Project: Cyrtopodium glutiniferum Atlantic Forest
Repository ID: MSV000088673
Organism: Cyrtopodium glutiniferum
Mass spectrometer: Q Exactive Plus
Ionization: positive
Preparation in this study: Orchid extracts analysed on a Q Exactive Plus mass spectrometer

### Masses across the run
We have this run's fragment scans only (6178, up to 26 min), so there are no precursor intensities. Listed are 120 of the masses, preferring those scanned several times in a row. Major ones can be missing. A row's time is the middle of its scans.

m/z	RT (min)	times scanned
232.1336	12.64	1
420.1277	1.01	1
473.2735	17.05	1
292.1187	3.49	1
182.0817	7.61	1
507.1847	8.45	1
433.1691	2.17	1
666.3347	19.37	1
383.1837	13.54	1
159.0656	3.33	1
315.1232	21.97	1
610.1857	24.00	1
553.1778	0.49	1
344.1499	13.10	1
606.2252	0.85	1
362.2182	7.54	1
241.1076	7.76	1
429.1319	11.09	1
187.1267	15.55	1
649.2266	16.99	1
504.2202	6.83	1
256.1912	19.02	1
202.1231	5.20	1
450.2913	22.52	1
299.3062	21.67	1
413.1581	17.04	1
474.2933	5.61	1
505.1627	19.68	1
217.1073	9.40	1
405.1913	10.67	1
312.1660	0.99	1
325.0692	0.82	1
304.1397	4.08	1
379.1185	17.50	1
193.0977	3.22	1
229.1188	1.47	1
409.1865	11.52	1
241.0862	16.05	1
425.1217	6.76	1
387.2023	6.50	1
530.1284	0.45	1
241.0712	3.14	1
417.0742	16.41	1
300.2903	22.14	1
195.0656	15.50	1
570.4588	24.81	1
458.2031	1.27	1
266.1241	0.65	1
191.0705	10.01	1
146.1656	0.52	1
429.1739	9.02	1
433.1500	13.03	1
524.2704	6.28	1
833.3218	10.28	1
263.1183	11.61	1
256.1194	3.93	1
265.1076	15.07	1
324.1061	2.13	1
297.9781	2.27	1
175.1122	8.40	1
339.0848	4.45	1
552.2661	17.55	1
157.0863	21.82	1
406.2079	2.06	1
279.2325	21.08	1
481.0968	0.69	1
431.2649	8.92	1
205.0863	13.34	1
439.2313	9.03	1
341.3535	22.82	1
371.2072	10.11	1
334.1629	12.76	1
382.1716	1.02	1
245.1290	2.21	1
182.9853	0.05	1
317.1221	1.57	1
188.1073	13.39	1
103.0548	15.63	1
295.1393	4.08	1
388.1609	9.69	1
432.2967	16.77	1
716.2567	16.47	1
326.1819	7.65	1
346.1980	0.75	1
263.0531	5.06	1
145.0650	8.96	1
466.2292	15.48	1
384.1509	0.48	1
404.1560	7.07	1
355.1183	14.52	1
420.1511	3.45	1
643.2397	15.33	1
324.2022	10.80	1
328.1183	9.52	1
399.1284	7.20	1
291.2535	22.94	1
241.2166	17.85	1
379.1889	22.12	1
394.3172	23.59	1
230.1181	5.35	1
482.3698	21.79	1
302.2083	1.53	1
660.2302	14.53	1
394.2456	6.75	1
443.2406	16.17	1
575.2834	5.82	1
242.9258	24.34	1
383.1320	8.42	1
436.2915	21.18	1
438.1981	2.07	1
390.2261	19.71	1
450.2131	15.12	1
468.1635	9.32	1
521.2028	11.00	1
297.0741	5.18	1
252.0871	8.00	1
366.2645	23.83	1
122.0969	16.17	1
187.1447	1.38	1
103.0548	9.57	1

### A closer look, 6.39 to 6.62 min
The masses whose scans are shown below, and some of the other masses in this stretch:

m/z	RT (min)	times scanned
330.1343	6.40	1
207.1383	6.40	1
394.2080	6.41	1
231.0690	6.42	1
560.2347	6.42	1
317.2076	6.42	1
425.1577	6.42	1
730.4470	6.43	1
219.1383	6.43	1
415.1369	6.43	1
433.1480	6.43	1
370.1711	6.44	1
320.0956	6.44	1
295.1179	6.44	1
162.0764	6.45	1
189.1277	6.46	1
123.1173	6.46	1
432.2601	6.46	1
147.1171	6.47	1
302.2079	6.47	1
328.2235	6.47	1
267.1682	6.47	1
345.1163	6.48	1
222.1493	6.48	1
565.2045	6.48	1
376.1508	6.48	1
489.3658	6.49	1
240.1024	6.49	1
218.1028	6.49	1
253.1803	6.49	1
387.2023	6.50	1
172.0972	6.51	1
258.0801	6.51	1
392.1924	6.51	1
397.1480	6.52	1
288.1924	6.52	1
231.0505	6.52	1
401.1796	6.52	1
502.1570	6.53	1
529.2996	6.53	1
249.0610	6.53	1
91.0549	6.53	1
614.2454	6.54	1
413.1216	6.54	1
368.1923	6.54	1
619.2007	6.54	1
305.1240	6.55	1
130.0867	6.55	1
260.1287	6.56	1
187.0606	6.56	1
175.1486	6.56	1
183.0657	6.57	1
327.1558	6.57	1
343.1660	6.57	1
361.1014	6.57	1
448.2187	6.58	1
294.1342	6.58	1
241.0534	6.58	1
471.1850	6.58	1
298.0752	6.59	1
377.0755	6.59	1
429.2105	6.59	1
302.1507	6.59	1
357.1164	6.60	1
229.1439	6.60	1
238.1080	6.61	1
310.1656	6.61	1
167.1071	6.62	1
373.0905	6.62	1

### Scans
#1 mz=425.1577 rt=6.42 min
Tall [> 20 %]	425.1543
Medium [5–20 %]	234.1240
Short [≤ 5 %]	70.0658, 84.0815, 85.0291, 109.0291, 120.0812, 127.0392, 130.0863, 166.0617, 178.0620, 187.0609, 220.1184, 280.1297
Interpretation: Small ions: 166.0617 C7H8N3O2+, 127.0392 C6H7O3+, 120.0812 C8H10N+, 109.0291 C6H5O2+, 85.0291 C4H5O2+, 84.0815 C5H10N+, 70.0658 C4H8N+.

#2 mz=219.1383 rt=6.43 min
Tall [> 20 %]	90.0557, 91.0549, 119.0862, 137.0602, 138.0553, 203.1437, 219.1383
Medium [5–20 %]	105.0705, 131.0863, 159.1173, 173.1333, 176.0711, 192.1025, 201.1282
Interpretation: Ion formula C14H19O2+; adduct and structure open.
Peak assignments:
- 219.1383 C14H19O2+ precursor
- 201.1282 C14H17O+ (H2O lost)
- 173.1333 C13H17+ (CH2O2 lost)
- 159.1173 C12H15+ (C2H4O2 lost)
- 137.0602 C8H9O2+ (C6H10 lost)
- 131.0863 C10H11+ (C4H8O2 lost)
- 119.0862 C9H11+ (C5H8O2 lost)
- 105.0705 C8H9+ (C6H10O2 lost)
- 91.0549 C7H7+ (C7H12O2 lost)

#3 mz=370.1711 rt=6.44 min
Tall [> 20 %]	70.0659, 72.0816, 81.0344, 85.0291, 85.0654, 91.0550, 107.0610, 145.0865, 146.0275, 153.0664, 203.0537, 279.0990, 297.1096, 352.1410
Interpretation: Small ions: 153.0664 C7H9N2O2+, 145.0865 C7H13O3+, 107.0610 C6H7N2+, 91.0550 C7H7+, 85.0654 C5H9O+, 85.0291 C4H5O2+, 81.0344 C5H5O+, 72.0816 C4H10N+, 70.0659 C4H8N+.

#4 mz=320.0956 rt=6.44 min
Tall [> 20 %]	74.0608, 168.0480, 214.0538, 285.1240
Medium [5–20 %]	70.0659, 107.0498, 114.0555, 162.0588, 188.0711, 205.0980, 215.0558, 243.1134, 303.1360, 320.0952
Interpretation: Small ions: 114.0555 C5H8NO2+, 107.0498 C7H7O+, 74.0608 C3H8NO+, 70.0659 C4H8N+. Candidate ion formulas, none certain: C16H18NO4S+, score 0.46.

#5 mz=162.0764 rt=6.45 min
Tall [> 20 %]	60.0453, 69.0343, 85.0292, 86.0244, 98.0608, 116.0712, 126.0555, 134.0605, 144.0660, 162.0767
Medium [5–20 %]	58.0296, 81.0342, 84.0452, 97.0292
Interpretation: Ion formula C6H12NO4+; adduct and structure open.
Peak assignments:
- 162.0767 C6H12NO4+ precursor
- 144.0660 C6H10NO3+ (H2O lost)
- 126.0555 C6H8NO2+ (2 H2O lost)
- 116.0712 C5H10NO2+ (CH2O2 lost)
- 98.0608 C5H8NO+ (CH2O2 + H2O lost)
- 97.0292 C5H5O2+
- 86.0244 C3H4NO2+ (C3H8O2 lost)
- 85.0292 C4H5O2+ (C2H7NO2 lost)
- 84.0452 C4H6NO+ (C2H6O3 lost)
- 81.0342 C5H5O+
- 69.0343 C4H5O+ (C2H7NO3 lost)
- 60.0453 C2H6NO+ (C4H6O3 lost)
- 58.0296 C2H4NO+ (C4H8O3 lost)
Structure candidates, most likely first:
- 2-amino-3,4,5,6-tetrahydroxyhexanal, NC(C=O)C(O)C(O)C(O)CO as [M+H-H2O]+ (0.11)
- Glucosamine, NC1C(O)OC(CO)C(O)C1O as [M+H-H2O]+ (0.05)
- 3-amino-2,3-dideoxy-scyllo-inosose, NC1CC(=O)C(O)C(O)C1O as [M+H]+ (0.03)
- something else (0.81)

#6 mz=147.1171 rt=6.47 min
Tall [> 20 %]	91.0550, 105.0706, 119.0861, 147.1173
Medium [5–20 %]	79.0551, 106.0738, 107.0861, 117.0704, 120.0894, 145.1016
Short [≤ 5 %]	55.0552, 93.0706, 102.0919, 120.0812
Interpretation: Ion formula C11H15+; adduct and structure open.
Peak assignments:
- 147.1173 C11H15+ precursor
- 119.0861 C9H11+ (C2H4 lost)
- 117.0704 C9H9+ (C2H6 lost)
- 107.0861 C8H11+ (C3H4 lost)
- 105.0706 C8H9+ (C3H6 lost)
- 93.0706 C7H9+ (C4H6 lost)
- 91.0550 C7H7+ (C4H8 lost)
- 79.0551 C6H7+ (C5H8 lost)
- 55.0552 C4H7+ (C7H8 lost)

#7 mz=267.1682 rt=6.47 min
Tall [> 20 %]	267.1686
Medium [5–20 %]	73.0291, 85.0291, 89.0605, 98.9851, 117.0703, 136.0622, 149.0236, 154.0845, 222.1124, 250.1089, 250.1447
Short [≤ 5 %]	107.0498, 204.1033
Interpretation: Tentative composition C12H24N2NaO3+. Another ion of the same compound would help confirm this.
Peak assignments:
- 267.1686 C12H24N2NaO3+ precursor
- 154.0845 C6H13NNaO2+ (C6H11NO lost)
- 117.0703 C9H9+
- 107.0498 C7H7O+
- 85.0291 C4H5O2+ (C8H19N2NaO lost)
- 73.0291 C3H5O2+ (C9H19N2NaO lost)

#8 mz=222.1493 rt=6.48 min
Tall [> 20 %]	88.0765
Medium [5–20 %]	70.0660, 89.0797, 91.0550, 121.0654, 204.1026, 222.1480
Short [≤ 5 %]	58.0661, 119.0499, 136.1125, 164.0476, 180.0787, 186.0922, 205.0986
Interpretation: Ion formula C13H20NO2+; adduct and structure open.
Peak assignments:
- 222.1480 C13H20NO2+ precursor
- 121.0654 C8H9O+ (C5H11NO lost)
- 91.0550 C7H7+ (C6H13NO2 lost)
- 88.0765 C4H10NO+ (C9H10O lost)
- 70.0660 C4H8N+ (C9H12O2 lost)

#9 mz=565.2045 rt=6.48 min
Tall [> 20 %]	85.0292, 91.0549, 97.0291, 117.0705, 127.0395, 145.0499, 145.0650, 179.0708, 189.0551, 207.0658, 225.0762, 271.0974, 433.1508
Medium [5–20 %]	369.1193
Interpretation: Small ions: 127.0395 C6H7O3+, 117.0705 C9H9+, 97.0291 C5H5O2+, 91.0549 C7H7+, 85.0292 C4H5O2+.

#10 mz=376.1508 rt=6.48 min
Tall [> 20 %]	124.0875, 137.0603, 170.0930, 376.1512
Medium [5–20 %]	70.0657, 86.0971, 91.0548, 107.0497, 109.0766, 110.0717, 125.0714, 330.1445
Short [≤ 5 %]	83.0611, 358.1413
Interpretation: C18H22N3O6+; most likely C18H21N3O6 as [M+H]+. No structure assigned.
Peak assignments:
- 376.1512 C18H22N3O6+ precursor
- 358.1413 C18H20N3O5+ (H2O lost)
- 170.0930 C7H12N3O2+
- 137.0603 C8H9O2+
- 125.0714 C6H9N2O+
- 124.0875 C6H10N3+
- 110.0717 C5H8N3+
- 109.0766 C6H9N2+
- 107.0497 C7H7O+
- 91.0548 C7H7+
- 86.0971 C5H12N+
- 83.0611 C4H7N2+
- 70.0657 C4H8N+

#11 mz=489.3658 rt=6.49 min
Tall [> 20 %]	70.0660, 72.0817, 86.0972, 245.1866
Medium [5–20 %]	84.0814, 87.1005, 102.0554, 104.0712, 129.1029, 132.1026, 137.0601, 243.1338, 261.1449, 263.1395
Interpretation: Ion formula C24H49N4O6+; adduct and structure open. Class: Carboxylic acids and derivatives.
Peak assignments:
- 263.1395 C14H19N2O3+
- 245.1866 C12H25N2O3+
- 137.0601 C8H9O2+
- 132.1026 C6H14NO2+
- 129.1029 C6H13N2O+
- 104.0712 C4H10NO2+
- 102.0554 C4H8NO2+
- 86.0972 C5H12N+
- 84.0814 C5H10N+
- 72.0817 C4H10N+
- 70.0660 C4H8N+
Structure candidates for C12H24N2O3 [2M+H]+, most likely first:
- H-Leu-Ile-OH, CCC(C)C(NC(=O)C(N)CC(C)C)C(=O)O (0.27)
- Leucylleucine, CC(C)CC(N)C(=O)NC(CC(C)C)C(=O)O (0.13)
- Isoleucylisoleucine, CCC(C)C(N)C(=O)NC(C(=O)O)C(C)CC (0.11)
- H-Ile-Leu-OH, CCC(C)C(N)C(=O)NC(CC(C)C)C(=O)O (0.09)
- something else (0.40)

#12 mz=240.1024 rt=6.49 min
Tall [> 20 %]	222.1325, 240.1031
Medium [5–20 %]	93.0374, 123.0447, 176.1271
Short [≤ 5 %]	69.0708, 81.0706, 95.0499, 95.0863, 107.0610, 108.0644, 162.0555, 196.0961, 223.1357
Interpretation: Losses from the precursor: C6H6 to 162.0555. Small ions: 107.0610 C6H7N2+, 95.0499 C6H7O+, 81.0706 C6H9+.

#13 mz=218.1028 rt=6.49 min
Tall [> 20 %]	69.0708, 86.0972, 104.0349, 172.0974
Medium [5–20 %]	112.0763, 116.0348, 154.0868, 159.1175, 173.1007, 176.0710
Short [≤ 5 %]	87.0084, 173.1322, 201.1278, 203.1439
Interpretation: C9H16NO5+; most likely C9H15NO5 as [M+H]+. No structure assigned. Class: Carboxylic acids and derivatives.
Peak assignments:
- 172.0974 C8H14NO3+ (CH2O2 lost)
- 154.0868 C8H12NO2+ (CH2O2 + H2O lost)
- 116.0348 C4H6NO3+ (C5H10O2 lost)
- 112.0763 C6H10NO+ (C3H6O4 lost)
- 104.0349 C3H6NO3+ (C6H10O2 lost)
- 87.0084 C3H3O3+ (C6H13NO2 lost)
- 86.0972 C5H12N+ (C4H4O5 lost)
- 69.0708 C5H9+ (C4H7NO5 lost)
Structure candidates for C9H15NO5 [M+H]+, most likely first:
- 2-[(2-carboxyacetyl)amino]-3-methylpentanoic acid, CCC(C)C(NC(=O)CC(=O)O)C(=O)O (in silico) (0.17)
- something else (0.83)

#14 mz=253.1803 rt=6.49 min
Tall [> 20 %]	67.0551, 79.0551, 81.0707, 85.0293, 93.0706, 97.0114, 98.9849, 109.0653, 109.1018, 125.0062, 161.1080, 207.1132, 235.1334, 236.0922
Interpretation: C15H25O3+; most likely C15H24O3 as [M+H]+. No structure assigned.
Peak assignments:
- 109.1018 C8H13+ (C7H12O3 lost)
- 109.0653 C7H9O+ (C8H16O2 lost)
- 93.0706 C7H9+ (C8H16O3 lost)
- 85.0293 C4H5O2+ (C11H20O lost)
- 81.0707 C6H9+ (C9H16O3 lost)
- 79.0551 C6H7+ (C9H18O3 lost)
- 67.0551 C5H7+ (C10H18O3 lost)

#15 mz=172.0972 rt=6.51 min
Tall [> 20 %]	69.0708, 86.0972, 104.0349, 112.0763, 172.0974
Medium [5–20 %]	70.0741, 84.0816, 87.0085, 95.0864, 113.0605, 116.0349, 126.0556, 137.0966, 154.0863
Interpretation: Ion formula C8H14NO3+; adduct and structure open. May be an in-source fragment.
Peak assignments:
- 172.0974 C8H14NO3+ precursor
- 154.0863 C8H12NO2+ (H2O lost)
- 126.0556 C6H8NO2+ (C2H6O lost)
- 116.0349 C4H6NO3+ (C4H8 lost)
- 113.0605 C6H9O2+ (C2H5NO lost)
- 112.0763 C6H10NO+ (C2H4O2 lost)
- 104.0349 C3H6NO3+ (C5H8 lost)
- 95.0864 C7H11+ (CH3NO3 lost)
- 87.0085 C3H3O3+ (C5H11N lost)
- 86.0972 C5H12N+ (C3H2O3 lost)
- 84.0816 C5H10N+ (C3H4O3 lost)
- 69.0708 C5H9+ (C3H5NO3 lost)

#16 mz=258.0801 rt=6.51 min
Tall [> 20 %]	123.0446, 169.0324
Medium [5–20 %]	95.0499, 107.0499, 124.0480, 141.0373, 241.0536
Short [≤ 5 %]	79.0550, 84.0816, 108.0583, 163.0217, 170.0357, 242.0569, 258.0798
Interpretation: Ion formula C11H16NO4S+; adduct and structure open.
Peak assignments:
- 258.0798 C11H16NO4S+ precursor
- 241.0536 C11H13O4S+ (NH3 lost)
- 169.0324 C8H9O2S+ (C3H7NO2 lost)
- 141.0373 C7H9OS+ (C4H7NO3 lost)
- 123.0446 C7H7O2+ (C4H9NO2S lost)
- 107.0499 C7H7O+ (C4H9NO3S lost)
- 95.0499 C6H7O+ (C5H9NO3S lost)

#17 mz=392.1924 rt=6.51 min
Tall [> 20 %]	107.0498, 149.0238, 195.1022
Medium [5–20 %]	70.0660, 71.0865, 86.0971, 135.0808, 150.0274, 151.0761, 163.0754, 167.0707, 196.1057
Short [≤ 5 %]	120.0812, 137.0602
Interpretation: C17H30NO9+; most likely C17H26O9 as [M+NH4]+. No structure assigned.
Peak assignments:
- 195.1022 C11H15O3+ (C6H15NO6 lost)
- 167.0707 C9H11O3+
- 163.0754 C10H11O2+
- 151.0761 C9H11O2+
- 149.0238 C8H5O3+
- 137.0602 C8H9O2+
- 135.0808 C9H11O+
- 107.0498 C7H7O+
- 71.0865 C5H11+
Structure candidates for C17H26O9 [M+NH4]+, most likely first:
- CCC(O)c1cc(OC)c(OC2OC(CO)C(O)C(O)C2O)c(OC)c1 (0.18)
- something else (0.82)

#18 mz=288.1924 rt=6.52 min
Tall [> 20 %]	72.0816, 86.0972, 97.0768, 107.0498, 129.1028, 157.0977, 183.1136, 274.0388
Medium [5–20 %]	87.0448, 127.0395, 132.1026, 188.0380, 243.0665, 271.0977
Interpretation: C13H26N3O4+; most likely C13H25N3O4 as [M+H]+. No structure assigned. Class: Carboxylic acids and derivatives. A better scan would help confirm this.
Peak assignments:
- 183.1136 C9H15N2O2+ (C4H11NO2 lost)
- 157.0977 C7H13N2O2+ (C6H13NO2 lost)
- 132.1026 C6H14NO2+ (C7H12N2O2 lost)
- 129.1028 C6H13N2O+ (C7H13NO3 lost)
- 127.0395 C6H7O3+ (C7H19N3O lost)
- 107.0498 C7H7O+
- 97.0768 C5H9N2+ (C8H17NO4 lost)
- 87.0448 C4H7O2+
- 86.0972 C5H12N+
- 72.0816 C4H10N+
Structure candidates for C13H25N3O4 [M+H]+, most likely first:
- Gly-Val-Leu, CC(C)CC(NC(=O)C(NC(=O)CN)C(C)C)C(=O)O (0.26)
- Gly-Val-Ile, CCC(C)C(NC(=O)C(NC(=O)CN)C(C)C)C(=O)O (0.06)
- something else (0.68)

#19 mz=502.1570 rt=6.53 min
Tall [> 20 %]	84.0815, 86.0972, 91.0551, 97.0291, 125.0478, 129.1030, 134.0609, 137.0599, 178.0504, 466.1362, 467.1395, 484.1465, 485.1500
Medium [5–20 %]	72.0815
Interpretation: C21H28NO13+; most likely C21H27NO13 as [M+H]+. No structure assigned.
Peak assignments:
- 484.1465 C21H26NO12+ (H2O lost)
- 466.1362 C21H24NO11+ (2 H2O lost)
- 178.0504 C9H8NO3+
- 137.0599 C8H9O2+
- 134.0609 C8H8NO+
- 125.0478 C6H7NO2+•
- 97.0291 C5H5O2+
- 91.0551 C7H7+
- 86.0972 C5H12N+
- 84.0815 C5H10N+
- 72.0815 C4H10N+

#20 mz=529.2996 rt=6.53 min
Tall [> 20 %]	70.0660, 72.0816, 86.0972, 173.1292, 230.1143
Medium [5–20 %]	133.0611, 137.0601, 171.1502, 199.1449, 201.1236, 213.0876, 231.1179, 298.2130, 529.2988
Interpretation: C23H41N6O8+; most likely C23H40N6O8 as [M+H]+. No structure assigned.
Peak assignments:
- 529.2988 C23H41N6O8+ precursor
- 230.1143 C9H16N3O4+
- 213.0876 C9H13N2O4+
- 201.1236 C9H17N2O3+
- 199.1449 C10H19N2O2+
- 173.1292 C8H17N2O2+
- 171.1502 C9H19N2O+
- 137.0601 C8H9O2+
- 133.0611 C4H9N2O3+
- 86.0972 C5H12N+
- 72.0816 C4H10N+
- 70.0660 C4H8N+

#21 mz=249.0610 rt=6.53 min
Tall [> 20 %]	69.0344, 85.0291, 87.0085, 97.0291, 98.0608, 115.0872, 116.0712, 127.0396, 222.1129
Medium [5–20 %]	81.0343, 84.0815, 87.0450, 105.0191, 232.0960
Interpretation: Losses from the precursor: C6H10O5 to 87.0085. Small ions: 127.0396 C6H7O3+, 105.0191 C3H5O4+, 98.0608 C5H8NO+, 97.0291 C5H5O2+, 87.0450 C4H7O2+, 87.0085 C3H3O3+, 85.0291 C4H5O2+, 81.0343 C5H5O+.

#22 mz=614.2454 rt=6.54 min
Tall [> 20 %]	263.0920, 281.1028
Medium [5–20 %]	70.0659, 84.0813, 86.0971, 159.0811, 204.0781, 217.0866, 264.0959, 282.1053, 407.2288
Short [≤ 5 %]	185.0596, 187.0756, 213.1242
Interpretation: C28H40NO14+; most likely C28H36O14 as [M+NH4]+. No structure assigned. Class: Lignan glycosides.
Peak assignments:
- 407.2288 C19H35O9+
- 281.1028 C14H17O6+
- 263.0920 C14H15O5+
- 217.0866 C13H13O3+
- 187.0756 C12H11O2+
- 159.0811 C11H11O+

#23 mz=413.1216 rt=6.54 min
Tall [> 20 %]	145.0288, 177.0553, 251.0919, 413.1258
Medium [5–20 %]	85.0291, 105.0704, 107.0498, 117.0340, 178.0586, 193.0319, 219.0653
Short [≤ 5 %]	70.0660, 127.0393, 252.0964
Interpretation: Comes out with scan 17, and together they fit one molecule, C17H26O9, as [M+NH4]+ there and [M+K]+ here. So this ion is probably C17H26KO9+.
Peak assignments:
- 413.1258 C17H26KO9+ precursor
- 251.0919 C13H15O5+
- 177.0553 C10H9O3+
- 145.0288 C9H5O2+
- 127.0393 C6H7O3+
- 117.0340 C8H5O+
- 107.0498 C7H7O+
- 105.0704 C8H9+
- 85.0291 C4H5O2+

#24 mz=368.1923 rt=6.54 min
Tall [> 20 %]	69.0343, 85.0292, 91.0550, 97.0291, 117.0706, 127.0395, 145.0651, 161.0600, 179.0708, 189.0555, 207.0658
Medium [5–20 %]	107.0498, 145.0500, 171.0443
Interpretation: Small ions: 145.0651 C10H9O+, 127.0395 C6H7O3+, 117.0706 C9H9+, 107.0498 C7H7O+, 97.0291 C5H5O2+, 91.0550 C7H7+, 85.0292 C4H5O2+, 69.0343 C4H5O+.

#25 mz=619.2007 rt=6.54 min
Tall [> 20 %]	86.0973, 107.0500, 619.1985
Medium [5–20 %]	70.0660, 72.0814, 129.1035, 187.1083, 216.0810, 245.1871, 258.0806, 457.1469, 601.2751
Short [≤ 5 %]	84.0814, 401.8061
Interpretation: Elutes with scan 22, and the two masses fit one molecule, C28H36O14, as [M+NH4]+ there and [M+Na]+ here. Going by this scan only: Small ions: 107.0500 C7H7O+, 86.0973 C5H12N+, 84.0814 C5H10N+, 72.0814 C4H10N+, 70.0660 C4H8N+.

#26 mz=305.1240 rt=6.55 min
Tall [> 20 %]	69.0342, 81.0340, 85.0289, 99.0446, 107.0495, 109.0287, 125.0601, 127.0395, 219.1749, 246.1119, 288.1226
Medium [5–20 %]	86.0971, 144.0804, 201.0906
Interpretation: Losses from the precursor: C6H12O6 to 125.0601. Small ions: 127.0395 C6H7O3+, 125.0601 C7H9O2+, 109.0287 C6H5O2+, 107.0495 C7H7O+, 99.0446 C5H7O2+, 86.0971 C5H12N+, 85.0289 C4H5O2+, 81.0340 C5H5O+, 69.0342 C4H5O+.

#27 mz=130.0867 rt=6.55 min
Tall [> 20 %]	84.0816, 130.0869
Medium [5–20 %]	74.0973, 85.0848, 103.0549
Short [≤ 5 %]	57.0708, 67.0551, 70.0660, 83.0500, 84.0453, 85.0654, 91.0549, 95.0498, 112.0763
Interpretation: C6H12NO2+; most likely C6H11NO2 as [M+H]+. No structure assigned.
Peak assignments:
- 130.0869 C6H12NO2+ precursor
- 84.0816 C5H10N+ (CH2O2 lost)
- 74.0973 C4H12N+ (C2O2 lost)

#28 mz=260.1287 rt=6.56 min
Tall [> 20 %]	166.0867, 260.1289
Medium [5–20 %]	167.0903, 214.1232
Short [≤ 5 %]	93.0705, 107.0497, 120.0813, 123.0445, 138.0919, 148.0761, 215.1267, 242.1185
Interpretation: C15H18NO3+; most likely C15H17NO3 as [M+H]+. No structure assigned.
Peak assignments:
- 260.1289 C15H18NO3+ precursor
- 214.1232 C14H16NO+ (CH2O2 lost)
- 166.0867 C9H12NO2+ (C6H6O lost)
- 120.0813 C8H10N+ (C7H8O3 lost)

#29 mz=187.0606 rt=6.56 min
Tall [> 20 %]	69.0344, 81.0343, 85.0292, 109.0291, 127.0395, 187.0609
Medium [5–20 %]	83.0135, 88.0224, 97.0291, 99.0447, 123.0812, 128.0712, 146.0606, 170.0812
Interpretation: Ion formula C8H11O5+; adduct and structure open.
Peak assignments:
- 187.0609 C8H11O5+ precursor
- 127.0395 C6H7O3+ (C2H4O2 lost)
- 109.0291 C6H5O2+ (C2H6O3 lost)
- 99.0447 C5H7O2+ (C3H4O3 lost)
- 97.0291 C5H5O2+ (C3H6O3 lost)
- 85.0292 C4H5O2+ (C4H6O3 lost)
- 83.0135 C4H3O2+ (C4H8O3 lost)
- 81.0343 C5H5O+ (C3H6O4 lost)
- 69.0344 C4H5O+ (C4H6O4 lost)
Structure candidates, most likely first:
- CC(=O)OC1C2OCC(O2)C(O)C1O as [M+H-H2O]+ (0.15)
- CC(=O)OC1C(O)C2COC(O2)C1O as [M+H-H2O]+ (0.12)
- CC(=O)OC1C2OCC(O2)C2OC21 as [M+H]+ (0.03)
- something else (0.70)

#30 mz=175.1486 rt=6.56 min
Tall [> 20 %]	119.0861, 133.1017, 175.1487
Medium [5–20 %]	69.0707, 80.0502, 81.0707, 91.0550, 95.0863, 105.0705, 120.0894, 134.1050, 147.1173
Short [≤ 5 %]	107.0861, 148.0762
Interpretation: Ion formula C13H19+; adduct and structure open.
Peak assignments:
- 175.1487 C13H19+ precursor
- 147.1173 C11H15+ (C2H4 lost)
- 133.1017 C10H13+ (C3H6 lost)
- 119.0861 C9H11+ (C4H8 lost)
- 107.0861 C8H11+ (C5H8 lost)
- 105.0705 C8H9+ (C5H10 lost)
- 95.0863 C7H11+ (C6H8 lost)
- 91.0550 C7H7+ (C6H12 lost)
- 81.0707 C6H9+ (C7H10 lost)
- 69.0707 C5H9+ (C8H10 lost)
Structure candidates for C13H20O [M+H-H2O]+, most likely first:
- 2,5,5-trimethyl-1,3,6,7-tetrahydronaphthalen-2-ol, CC1(O)CC=C2C(=CCCC2(C)C)C1 (0.12)
- CC1=CC2=CC(O)CC(C)(C)C2CC1 (in silico) (0.03)
- something else (0.85)

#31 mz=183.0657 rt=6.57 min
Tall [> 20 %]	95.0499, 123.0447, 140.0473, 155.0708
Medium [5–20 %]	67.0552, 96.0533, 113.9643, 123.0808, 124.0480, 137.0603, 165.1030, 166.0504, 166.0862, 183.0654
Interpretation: C9H11O4+; most likely C9H10O4 as [M+H]+. No structure assigned.
Peak assignments:
- 183.0654 C9H11O4+ precursor
- 155.0708 C8H11O3+ (CO lost)
- 140.0473 C7H8O3+•
- 137.0603 C8H9O2+ (CH2O2 lost)
- 123.0447 C7H7O2+ (C2H4O2 lost)
- 95.0499 C6H7O+ (C3H4O3 lost)
- 67.0552 C5H7+ (C4H4O4 lost)
Structure candidates for C9H10O4 [M+H]+, most likely first:
- Syringaldehyde, COc1cc(C=O)cc(OC)c1O (0.15)
- 5-hydroxy-2,4-dimethoxybenzaldehyde, COc1cc(OC)c(C=O)cc1O (0.03)
- 4-hydroxy-2,5-dimethoxybenzaldehyde, COc1cc(C=O)c(OC)cc1O (0.03)
- something else (0.79)

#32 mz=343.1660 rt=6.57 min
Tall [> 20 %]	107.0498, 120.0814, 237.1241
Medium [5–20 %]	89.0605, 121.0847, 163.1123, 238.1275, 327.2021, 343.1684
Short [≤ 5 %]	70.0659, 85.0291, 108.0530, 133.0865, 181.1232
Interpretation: C19H23N2O4+; most likely C19H22N2O4 as [M+H]+. No structure assigned. Class: Carboxylic acids and derivatives.
Peak assignments:
- 343.1684 C19H23N2O4+ precursor
- 237.1241 C12H17N2O3+ (C7H6O lost)
- 163.1123 C11H15O+ (C8H8N2O3 lost)
- 120.0814 C8H10N+
- 107.0498 C7H7O+

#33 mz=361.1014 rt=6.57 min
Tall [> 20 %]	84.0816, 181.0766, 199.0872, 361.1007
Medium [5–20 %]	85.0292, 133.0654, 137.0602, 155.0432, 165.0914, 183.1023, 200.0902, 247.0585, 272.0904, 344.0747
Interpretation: C15H18N2NaO7+; most likely C15H18N2O7 as [M+Na]+. No structure assigned.
Peak assignments:
- 361.1007 C15H18N2NaO7+ precursor
- 272.0904 C13H15NNaO4+ (C2H3NO3 lost)
- 247.0585 C11H12NaO5+ (C4H6N2O2 lost)
- 199.0872 C12H11N2O+ (C3H7NaO6 lost)
- 183.1023 C10H15O3+ (C5H3N2NaO4 lost)
- 181.0766 C12H9N2+
- 165.0914 C10H13O2+ (C5H5N2NaO5 lost)
- 155.0432 C4H8N2NaO3+
- 137.0602 C8H9O2+
- 133.0654 C9H9O+
- 85.0292 C4H5O2+
- 84.0816 C5H10N+

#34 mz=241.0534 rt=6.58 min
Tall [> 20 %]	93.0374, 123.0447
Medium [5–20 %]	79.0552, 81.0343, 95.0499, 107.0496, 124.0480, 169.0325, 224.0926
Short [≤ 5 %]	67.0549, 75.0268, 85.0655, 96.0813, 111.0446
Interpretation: Candidate ion formulas, none certain: C11H13O4S+, score 0.79. Under C11H13O4S+: peaks explained: 169.0325 C8H9O2S+, 123.0447 C7H7O2+, 111.0446 C6H7O2+, 107.0496 C7H7O+, 95.0499 C6H7O+, 93.0374 C3H9OS+, 85.0655 C5H9O+, 81.0343 C5H5O+, 79.0552 C6H7+, 75.0268 C3H7S+, 67.0549 C5H7+.

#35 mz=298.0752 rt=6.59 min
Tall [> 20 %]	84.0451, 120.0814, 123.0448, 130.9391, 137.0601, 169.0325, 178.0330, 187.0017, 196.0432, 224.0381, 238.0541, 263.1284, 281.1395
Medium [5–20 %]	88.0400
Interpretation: Ion formula C13H16NO5S+; adduct and structure open.
Peak assignments:
- 238.0541 C11H12NO3S+ (C2H4O2 lost)
- 224.0381 C10H10NO3S+ (C3H6O2 lost)
- 196.0432 C9H10NO2S+ (C4H6O3 lost)
- 178.0330 C9H8NOS+ (C4H8O4 lost)
- 169.0325 C8H9O2S+ (C5H7NO3 lost)
- 137.0601 C8H9O2+ (C5H7NO3S lost)
- 123.0448 C7H7O2+ (C6H9NO3S lost)
- 120.0814 C8H10N+ (C5H6O5S lost)
- 88.0400 C3H6NO2+
- 84.0451 C4H6NO+

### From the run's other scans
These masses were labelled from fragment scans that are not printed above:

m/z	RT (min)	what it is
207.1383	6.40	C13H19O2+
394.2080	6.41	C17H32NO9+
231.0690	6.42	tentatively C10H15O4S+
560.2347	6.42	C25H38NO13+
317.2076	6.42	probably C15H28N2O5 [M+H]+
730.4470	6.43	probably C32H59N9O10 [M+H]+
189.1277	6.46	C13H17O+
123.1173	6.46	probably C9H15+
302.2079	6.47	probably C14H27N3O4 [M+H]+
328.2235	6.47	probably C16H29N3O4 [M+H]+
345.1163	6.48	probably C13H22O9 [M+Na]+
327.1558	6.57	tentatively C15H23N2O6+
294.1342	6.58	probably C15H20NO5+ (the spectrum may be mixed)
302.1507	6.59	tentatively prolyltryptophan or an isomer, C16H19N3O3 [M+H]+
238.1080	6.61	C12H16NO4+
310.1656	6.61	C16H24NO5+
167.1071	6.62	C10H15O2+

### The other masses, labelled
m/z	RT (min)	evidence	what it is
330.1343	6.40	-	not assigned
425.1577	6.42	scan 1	not assigned
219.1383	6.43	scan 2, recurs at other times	C14H19O2+ (perhaps background, or a peak's tail)
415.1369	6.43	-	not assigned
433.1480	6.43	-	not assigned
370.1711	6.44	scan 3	not assigned
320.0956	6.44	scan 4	not assigned
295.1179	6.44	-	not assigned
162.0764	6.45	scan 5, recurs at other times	C6H12NO4+ (perhaps background, or a peak's tail)
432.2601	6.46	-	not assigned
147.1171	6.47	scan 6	C11H15+
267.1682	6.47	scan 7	tentatively C12H24N2NaO3+
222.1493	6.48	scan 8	C13H20NO2+
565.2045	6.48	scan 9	not assigned
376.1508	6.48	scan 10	probably C18H21N3O6 [M+H]+
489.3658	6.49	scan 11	C24H49N4O6+
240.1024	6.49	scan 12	not assigned
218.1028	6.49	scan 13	probably C9H15NO5 [M+H]+
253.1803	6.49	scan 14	probably C15H24O3 [M+H]+
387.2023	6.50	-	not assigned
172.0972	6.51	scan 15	C8H14NO3+
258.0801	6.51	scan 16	C11H16NO4S+
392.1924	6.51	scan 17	probably C17H26O9 [M+NH4]+
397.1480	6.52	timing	probably [M+Na]+ of the molecule that gives 392.1924 (C17H26O9)
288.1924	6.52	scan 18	probably C13H25N3O4 [M+H]+
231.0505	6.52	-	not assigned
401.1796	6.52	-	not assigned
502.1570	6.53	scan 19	probably C21H27NO13 [M+H]+
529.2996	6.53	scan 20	probably C23H40N6O8 [M+H]+
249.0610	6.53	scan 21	not assigned
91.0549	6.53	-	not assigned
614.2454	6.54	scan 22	probably C28H36O14 [M+NH4]+
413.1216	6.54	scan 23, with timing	probably [M+K]+ of the molecule that gives 392.1924 (C17H26O9)
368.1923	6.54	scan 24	not assigned
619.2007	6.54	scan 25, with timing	probably [M+Na]+ of the molecule that gives 614.2454 (C28H36O14)
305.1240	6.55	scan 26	not assigned
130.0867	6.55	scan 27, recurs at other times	probably C6H11NO2 [M+H]+ (perhaps background, or a peak's tail)
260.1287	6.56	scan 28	probably C15H17NO3 [M+H]+
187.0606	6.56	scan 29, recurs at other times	C8H11O5+ (perhaps background, or a peak's tail)
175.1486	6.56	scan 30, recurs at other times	C13H19+ (perhaps background, or a peak's tail)
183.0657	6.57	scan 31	probably C9H10O4 [M+H]+
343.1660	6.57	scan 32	probably C19H22N2O4 [M+H]+
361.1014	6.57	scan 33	probably C15H18N2O7 [M+Na]+
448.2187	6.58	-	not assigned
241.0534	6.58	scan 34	not assigned
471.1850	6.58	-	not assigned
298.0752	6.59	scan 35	C13H16NO5S+
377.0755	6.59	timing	probably [M+K]+ of the molecule that gives 361.1014 (C15H18N2O7)
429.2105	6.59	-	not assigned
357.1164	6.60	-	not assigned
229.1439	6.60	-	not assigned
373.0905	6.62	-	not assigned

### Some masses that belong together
- At 6.51 min, 3 masses probably come from one molecule, C17H26O9: 392.1924 [M+NH4]+, 397.1480 [M+Na]+ and 413.1216 [M+K]+.
- At 6.54 min, 2 masses probably come from one molecule, C28H36O14: 614.2454 [M+NH4]+ and 619.2007 [M+Na]+.
- At 6.57 min, 2 masses probably come from one molecule, C15H18N2O7: 361.1014 [M+Na]+ and 377.0755 [M+K]+.